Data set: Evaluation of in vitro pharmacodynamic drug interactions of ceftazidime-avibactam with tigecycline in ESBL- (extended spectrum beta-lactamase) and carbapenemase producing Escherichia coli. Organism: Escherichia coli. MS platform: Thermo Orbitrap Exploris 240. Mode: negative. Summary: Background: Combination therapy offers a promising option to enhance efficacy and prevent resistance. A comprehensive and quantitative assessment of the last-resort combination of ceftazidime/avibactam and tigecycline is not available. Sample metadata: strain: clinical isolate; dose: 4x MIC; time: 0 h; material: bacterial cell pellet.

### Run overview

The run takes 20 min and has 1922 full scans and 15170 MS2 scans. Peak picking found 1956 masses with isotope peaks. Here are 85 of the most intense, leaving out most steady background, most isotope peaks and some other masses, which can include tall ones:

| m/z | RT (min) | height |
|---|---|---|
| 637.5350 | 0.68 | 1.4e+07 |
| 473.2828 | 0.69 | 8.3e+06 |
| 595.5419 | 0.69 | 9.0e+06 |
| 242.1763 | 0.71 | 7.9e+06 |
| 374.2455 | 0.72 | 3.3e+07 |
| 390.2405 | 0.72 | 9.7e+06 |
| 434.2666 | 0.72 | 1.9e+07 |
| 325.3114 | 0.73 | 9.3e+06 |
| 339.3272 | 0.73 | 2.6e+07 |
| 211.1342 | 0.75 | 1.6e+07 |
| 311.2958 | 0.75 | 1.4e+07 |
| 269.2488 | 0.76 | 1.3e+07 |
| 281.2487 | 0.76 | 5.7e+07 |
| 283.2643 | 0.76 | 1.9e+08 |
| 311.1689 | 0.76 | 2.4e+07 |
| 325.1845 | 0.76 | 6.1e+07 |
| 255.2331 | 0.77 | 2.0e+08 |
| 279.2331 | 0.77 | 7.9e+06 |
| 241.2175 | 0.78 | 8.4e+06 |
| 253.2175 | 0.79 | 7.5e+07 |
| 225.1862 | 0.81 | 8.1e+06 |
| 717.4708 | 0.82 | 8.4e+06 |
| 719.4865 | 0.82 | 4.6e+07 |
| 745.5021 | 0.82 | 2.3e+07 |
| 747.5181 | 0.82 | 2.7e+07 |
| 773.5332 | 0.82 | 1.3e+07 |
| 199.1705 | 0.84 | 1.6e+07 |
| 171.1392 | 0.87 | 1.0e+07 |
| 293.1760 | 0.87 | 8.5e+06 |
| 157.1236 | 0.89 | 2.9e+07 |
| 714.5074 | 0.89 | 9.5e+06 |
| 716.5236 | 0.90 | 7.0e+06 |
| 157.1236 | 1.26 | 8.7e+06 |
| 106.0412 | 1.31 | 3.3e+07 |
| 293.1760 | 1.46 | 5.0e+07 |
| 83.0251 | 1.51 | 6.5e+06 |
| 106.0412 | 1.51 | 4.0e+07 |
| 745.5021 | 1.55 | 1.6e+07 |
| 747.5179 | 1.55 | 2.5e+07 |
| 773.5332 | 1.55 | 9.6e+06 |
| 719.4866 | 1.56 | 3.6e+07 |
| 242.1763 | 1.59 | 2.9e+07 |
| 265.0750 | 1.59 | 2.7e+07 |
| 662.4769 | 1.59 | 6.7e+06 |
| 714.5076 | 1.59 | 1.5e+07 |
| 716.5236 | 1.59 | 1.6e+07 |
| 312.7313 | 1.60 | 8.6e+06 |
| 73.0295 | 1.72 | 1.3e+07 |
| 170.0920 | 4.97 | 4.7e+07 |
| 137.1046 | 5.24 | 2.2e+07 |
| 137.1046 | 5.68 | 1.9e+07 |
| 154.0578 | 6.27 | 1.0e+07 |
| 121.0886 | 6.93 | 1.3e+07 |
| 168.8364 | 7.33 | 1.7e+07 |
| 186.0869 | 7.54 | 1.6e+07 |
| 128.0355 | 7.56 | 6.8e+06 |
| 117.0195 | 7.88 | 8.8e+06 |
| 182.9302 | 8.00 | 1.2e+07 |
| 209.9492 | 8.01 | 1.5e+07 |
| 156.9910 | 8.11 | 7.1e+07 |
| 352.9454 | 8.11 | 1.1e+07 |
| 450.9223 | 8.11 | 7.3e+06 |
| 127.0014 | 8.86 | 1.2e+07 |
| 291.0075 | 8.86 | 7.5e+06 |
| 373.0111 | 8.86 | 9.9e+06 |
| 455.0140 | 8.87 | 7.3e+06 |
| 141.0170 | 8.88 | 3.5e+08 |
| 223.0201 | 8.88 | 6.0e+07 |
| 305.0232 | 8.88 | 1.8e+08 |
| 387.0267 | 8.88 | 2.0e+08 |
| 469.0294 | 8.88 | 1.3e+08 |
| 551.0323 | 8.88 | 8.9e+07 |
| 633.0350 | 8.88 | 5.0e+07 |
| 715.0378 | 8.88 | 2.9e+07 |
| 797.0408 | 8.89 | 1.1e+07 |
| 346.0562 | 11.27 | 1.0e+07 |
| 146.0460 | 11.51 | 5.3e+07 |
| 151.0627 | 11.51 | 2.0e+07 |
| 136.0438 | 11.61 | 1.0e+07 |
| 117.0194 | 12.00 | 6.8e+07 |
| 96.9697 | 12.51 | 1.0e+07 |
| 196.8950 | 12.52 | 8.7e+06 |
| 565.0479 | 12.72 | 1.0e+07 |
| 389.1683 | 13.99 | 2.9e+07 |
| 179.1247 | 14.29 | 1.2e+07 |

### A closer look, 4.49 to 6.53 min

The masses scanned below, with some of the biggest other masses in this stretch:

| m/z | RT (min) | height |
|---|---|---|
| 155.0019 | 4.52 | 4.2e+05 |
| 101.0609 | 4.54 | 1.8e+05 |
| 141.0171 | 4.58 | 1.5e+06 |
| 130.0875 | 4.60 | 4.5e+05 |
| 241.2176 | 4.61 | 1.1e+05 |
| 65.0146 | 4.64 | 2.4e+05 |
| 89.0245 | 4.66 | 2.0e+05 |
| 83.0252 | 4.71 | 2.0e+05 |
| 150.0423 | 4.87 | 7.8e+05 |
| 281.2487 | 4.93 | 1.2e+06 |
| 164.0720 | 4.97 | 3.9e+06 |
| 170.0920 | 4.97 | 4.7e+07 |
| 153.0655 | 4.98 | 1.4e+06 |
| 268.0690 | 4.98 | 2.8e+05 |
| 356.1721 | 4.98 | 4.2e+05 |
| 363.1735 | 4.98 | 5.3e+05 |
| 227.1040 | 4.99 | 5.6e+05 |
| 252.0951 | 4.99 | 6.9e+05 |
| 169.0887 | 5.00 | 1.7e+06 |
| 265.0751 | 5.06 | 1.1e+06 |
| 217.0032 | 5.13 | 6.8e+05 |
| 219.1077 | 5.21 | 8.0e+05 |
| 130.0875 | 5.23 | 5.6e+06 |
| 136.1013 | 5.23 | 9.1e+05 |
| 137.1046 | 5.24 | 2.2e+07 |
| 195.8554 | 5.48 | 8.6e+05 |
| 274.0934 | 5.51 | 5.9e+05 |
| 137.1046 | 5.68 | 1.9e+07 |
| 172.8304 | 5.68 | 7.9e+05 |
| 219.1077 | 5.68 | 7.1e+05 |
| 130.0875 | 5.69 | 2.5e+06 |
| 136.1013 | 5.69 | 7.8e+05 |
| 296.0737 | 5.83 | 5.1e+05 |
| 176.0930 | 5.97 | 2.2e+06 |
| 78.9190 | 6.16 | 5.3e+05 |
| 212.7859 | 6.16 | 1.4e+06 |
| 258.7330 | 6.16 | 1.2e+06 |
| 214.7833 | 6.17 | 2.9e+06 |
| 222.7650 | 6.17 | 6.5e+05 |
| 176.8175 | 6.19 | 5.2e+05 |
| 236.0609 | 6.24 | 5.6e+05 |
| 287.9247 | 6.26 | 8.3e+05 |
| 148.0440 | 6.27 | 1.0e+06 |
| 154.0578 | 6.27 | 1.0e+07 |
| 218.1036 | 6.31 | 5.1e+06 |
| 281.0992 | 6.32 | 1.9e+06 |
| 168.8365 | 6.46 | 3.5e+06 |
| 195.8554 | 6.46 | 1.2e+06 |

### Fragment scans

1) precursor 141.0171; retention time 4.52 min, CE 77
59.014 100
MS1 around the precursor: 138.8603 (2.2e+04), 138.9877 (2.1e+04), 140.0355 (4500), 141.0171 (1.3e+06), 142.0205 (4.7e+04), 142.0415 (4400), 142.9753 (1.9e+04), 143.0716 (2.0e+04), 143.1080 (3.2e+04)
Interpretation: Best ion formula, uncertain: C4H6NaO4-. Another ion of the same compound would help confirm this.
Peak formulas, by exact mass:
- 59.014 = C2H3O2- loss of C2H3NaO2

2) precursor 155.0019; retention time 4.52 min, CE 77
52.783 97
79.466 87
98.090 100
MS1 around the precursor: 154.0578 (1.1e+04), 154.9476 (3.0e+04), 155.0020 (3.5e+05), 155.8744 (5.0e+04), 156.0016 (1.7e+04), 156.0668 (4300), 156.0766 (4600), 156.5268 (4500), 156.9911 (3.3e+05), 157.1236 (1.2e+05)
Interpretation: Best ion formula, uncertain: C3H7O5S-. This scan alone may not settle the call. Some main peaks are unassigned, so the spectrum may be mixed.

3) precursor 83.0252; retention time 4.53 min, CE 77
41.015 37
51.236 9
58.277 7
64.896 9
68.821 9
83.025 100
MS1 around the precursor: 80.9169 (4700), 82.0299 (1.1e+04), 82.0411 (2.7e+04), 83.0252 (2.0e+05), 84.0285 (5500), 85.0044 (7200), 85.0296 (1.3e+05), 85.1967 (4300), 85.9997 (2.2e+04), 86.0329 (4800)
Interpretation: C3H3N2O-; most likely C3H4N2O as [M-H]-. No structure assigned. This scan alone may not settle the call.
Possible structures for C3H4N2O [M-H]- (probability):
- Cyanoacetamide, N#CCC(N)=O: 0.26
- 1,3-Dihydroimidazol-2-one, O=c1[nH]cc[nH]1: 0.05
- not listed: 0.69

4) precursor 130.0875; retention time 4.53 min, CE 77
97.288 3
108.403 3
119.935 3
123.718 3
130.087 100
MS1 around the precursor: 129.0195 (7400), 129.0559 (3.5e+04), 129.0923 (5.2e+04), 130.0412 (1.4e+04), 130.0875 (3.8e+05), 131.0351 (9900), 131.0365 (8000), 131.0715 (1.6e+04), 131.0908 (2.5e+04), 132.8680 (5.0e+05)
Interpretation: Composition C6H12NO2-; not identified further. This scan alone may not settle the call.

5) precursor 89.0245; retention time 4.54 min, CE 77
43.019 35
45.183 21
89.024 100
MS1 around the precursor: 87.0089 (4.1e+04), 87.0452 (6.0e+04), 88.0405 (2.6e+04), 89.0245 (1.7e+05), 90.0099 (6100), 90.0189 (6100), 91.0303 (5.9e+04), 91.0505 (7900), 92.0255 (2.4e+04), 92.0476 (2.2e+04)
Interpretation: Composition C3H5O3-; not identified further. This scan alone may not settle the call.
Peak formulas, by exact mass:
- 89.024 = C3H5O3- (precursor)
- 43.019 = C2H3O- loss of CH2O2

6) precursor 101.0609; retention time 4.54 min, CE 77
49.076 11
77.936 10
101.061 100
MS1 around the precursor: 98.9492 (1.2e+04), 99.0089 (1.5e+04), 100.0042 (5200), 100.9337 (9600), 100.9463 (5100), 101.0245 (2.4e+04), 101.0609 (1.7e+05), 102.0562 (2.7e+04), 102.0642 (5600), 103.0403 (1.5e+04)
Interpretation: Composition C5H9O2-; not identified further. This scan alone may not settle the call.

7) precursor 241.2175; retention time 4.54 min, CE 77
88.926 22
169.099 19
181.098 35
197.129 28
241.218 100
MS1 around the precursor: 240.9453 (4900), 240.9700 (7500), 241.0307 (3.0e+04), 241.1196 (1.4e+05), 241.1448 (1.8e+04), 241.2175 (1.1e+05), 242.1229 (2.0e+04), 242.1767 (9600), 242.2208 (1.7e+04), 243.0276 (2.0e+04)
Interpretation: Composition C15H29O2-; not identified further. The spectrum may be mixed.

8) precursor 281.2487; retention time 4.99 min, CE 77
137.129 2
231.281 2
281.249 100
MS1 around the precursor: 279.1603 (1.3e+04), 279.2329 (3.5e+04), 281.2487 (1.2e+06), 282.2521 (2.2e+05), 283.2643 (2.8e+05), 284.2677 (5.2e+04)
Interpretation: Composition C18H33O2-; not identified further. This scan alone may not settle the call.

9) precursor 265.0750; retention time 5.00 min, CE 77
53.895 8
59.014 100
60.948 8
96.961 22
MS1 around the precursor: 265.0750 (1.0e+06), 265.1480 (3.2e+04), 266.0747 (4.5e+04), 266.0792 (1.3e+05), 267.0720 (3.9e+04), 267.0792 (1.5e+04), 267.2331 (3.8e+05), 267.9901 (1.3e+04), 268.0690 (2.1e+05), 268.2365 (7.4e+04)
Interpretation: C10H17O6S-; most likely C10H18O6S as [M-H]-. No structure assigned. This scan alone may not settle the call.
Peak formulas, by exact mass:
- 96.961 = HO4S-
- 59.014 = C2H3O2-

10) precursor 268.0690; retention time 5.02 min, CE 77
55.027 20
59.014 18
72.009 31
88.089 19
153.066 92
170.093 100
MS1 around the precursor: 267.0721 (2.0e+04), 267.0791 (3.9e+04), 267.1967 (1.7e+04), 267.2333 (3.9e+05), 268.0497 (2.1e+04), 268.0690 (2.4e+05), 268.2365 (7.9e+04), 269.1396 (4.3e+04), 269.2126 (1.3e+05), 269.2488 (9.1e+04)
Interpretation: Neutral losses: H3PO4 to 170.093.

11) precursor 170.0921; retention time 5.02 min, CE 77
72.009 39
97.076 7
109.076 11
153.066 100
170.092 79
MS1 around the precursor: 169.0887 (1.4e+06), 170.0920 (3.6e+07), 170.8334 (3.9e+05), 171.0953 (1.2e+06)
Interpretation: Neutral losses: NH3 to 153.066.

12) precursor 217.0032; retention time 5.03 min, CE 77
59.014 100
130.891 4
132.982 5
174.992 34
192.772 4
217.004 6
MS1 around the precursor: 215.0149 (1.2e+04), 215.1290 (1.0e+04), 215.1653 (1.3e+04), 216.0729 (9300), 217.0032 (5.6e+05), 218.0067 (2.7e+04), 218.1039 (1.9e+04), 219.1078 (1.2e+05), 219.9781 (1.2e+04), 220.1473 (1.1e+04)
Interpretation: Neutral losses: C2H2O to 174.992.

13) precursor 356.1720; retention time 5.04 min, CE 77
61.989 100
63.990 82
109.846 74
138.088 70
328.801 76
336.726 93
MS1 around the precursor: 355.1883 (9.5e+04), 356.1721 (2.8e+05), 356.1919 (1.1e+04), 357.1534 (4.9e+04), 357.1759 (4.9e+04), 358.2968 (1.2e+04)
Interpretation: Best ion formula, uncertain: C17H26NO7-. This scan alone may not settle the call. Some main peaks are unassigned, so the spectrum may be mixed.

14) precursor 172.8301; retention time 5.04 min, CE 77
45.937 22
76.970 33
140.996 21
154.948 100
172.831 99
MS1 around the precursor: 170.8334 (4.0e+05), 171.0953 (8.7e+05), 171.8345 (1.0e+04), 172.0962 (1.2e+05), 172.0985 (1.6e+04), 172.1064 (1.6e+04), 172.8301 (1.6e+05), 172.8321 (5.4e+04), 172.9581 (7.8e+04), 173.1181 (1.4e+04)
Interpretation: Likely inorganic or metal-containing ion.

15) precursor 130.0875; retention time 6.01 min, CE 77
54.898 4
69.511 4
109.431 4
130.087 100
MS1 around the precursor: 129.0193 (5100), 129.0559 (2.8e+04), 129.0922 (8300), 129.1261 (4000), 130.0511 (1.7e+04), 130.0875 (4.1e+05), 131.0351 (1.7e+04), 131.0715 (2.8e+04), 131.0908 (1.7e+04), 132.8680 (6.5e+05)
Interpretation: Composition C6H12NO2-; not identified further. This scan alone may not settle the call.

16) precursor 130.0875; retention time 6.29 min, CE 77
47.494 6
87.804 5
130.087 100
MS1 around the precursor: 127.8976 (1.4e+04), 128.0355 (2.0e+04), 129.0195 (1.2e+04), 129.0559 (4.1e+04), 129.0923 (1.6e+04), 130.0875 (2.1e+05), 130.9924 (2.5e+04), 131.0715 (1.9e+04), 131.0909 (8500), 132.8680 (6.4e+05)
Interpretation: Best ion formula, uncertain: C6H12NO2-. This scan alone may not settle the call.

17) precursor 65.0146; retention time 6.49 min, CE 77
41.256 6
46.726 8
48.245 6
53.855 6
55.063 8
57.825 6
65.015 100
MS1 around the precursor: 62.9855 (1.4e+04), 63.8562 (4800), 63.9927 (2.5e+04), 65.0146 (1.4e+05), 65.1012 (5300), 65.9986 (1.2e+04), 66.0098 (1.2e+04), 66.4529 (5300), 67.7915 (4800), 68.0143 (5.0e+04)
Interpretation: Composition C3HN2-; not identified further. Another ion of the same compound would help confirm this.

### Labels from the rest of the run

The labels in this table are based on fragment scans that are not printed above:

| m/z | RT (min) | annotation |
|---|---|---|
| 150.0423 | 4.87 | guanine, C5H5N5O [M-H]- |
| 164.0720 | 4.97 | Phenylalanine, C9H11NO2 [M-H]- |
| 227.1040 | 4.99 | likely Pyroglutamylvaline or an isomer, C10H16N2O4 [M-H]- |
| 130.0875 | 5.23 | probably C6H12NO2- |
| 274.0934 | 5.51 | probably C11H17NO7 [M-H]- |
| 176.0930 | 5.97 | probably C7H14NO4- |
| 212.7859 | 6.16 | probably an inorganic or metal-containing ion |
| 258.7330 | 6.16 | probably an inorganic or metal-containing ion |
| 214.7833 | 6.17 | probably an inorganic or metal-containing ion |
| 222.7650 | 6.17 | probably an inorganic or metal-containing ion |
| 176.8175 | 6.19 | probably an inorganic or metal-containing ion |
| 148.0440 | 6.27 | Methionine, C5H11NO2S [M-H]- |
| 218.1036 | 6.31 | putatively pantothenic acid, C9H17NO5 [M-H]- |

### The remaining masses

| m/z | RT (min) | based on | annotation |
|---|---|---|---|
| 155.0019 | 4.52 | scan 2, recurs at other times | tentatively C3H7O5S- (the spectrum may be mixed) (perhaps background, or a peak's tail) |
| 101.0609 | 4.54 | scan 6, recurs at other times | probably C5H9O2- (perhaps background, or a peak's tail) |
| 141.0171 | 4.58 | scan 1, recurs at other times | tentatively C4H6NaO4- (perhaps background, or a peak's tail) |
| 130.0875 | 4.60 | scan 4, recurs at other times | probably C6H12NO2- (perhaps background, or a peak's tail) |
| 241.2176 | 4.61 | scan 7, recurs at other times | probably C15H29O2- (the spectrum may be mixed) (perhaps background, or a peak's tail) |
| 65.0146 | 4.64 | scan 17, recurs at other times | probably C3HN2- (perhaps background, or a peak's tail) |
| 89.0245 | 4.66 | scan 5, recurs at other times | probably C3H5O3- (perhaps background, or a peak's tail) |
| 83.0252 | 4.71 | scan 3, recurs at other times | probably C3H4N2O [M-H]- (perhaps background, or a peak's tail) |
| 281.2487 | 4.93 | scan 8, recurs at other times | probably C18H33O2- (perhaps background, or a peak's tail) |
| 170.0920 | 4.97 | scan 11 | no label |
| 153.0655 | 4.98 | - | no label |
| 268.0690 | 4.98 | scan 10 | no label |
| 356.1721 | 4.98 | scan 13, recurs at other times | tentatively C17H26NO7- (the spectrum may be mixed) (perhaps background, or a peak's tail) |
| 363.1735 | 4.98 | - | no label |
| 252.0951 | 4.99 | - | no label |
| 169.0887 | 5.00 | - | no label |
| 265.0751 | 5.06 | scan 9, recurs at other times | probably C10H18O6S [M-H]- (perhaps background, or a peak's tail) |
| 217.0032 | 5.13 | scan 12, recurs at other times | no label (perhaps background, or a peak's tail) |
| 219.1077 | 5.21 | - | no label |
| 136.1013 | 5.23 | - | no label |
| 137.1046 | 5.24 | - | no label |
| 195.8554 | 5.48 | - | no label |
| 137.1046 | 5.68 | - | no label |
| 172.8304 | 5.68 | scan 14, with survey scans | probably an isotope peak of 170.8334 |
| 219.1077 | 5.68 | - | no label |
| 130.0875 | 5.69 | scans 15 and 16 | probably C6H12NO2- |
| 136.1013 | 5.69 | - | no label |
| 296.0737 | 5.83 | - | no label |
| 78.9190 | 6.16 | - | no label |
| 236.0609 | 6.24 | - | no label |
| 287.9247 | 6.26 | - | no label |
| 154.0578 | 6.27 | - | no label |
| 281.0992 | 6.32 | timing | probably [M+NO3]- of the molecule that gives 218.1036 (putatively pantothenic acid) |
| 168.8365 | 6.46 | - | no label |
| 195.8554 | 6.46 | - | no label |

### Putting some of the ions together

- At 6.31 min, 2 masses probably come from one molecule, putatively pantothenic acid (C9H17NO5): 218.1036 [M-H]- and 281.0992 [M+NO3]-.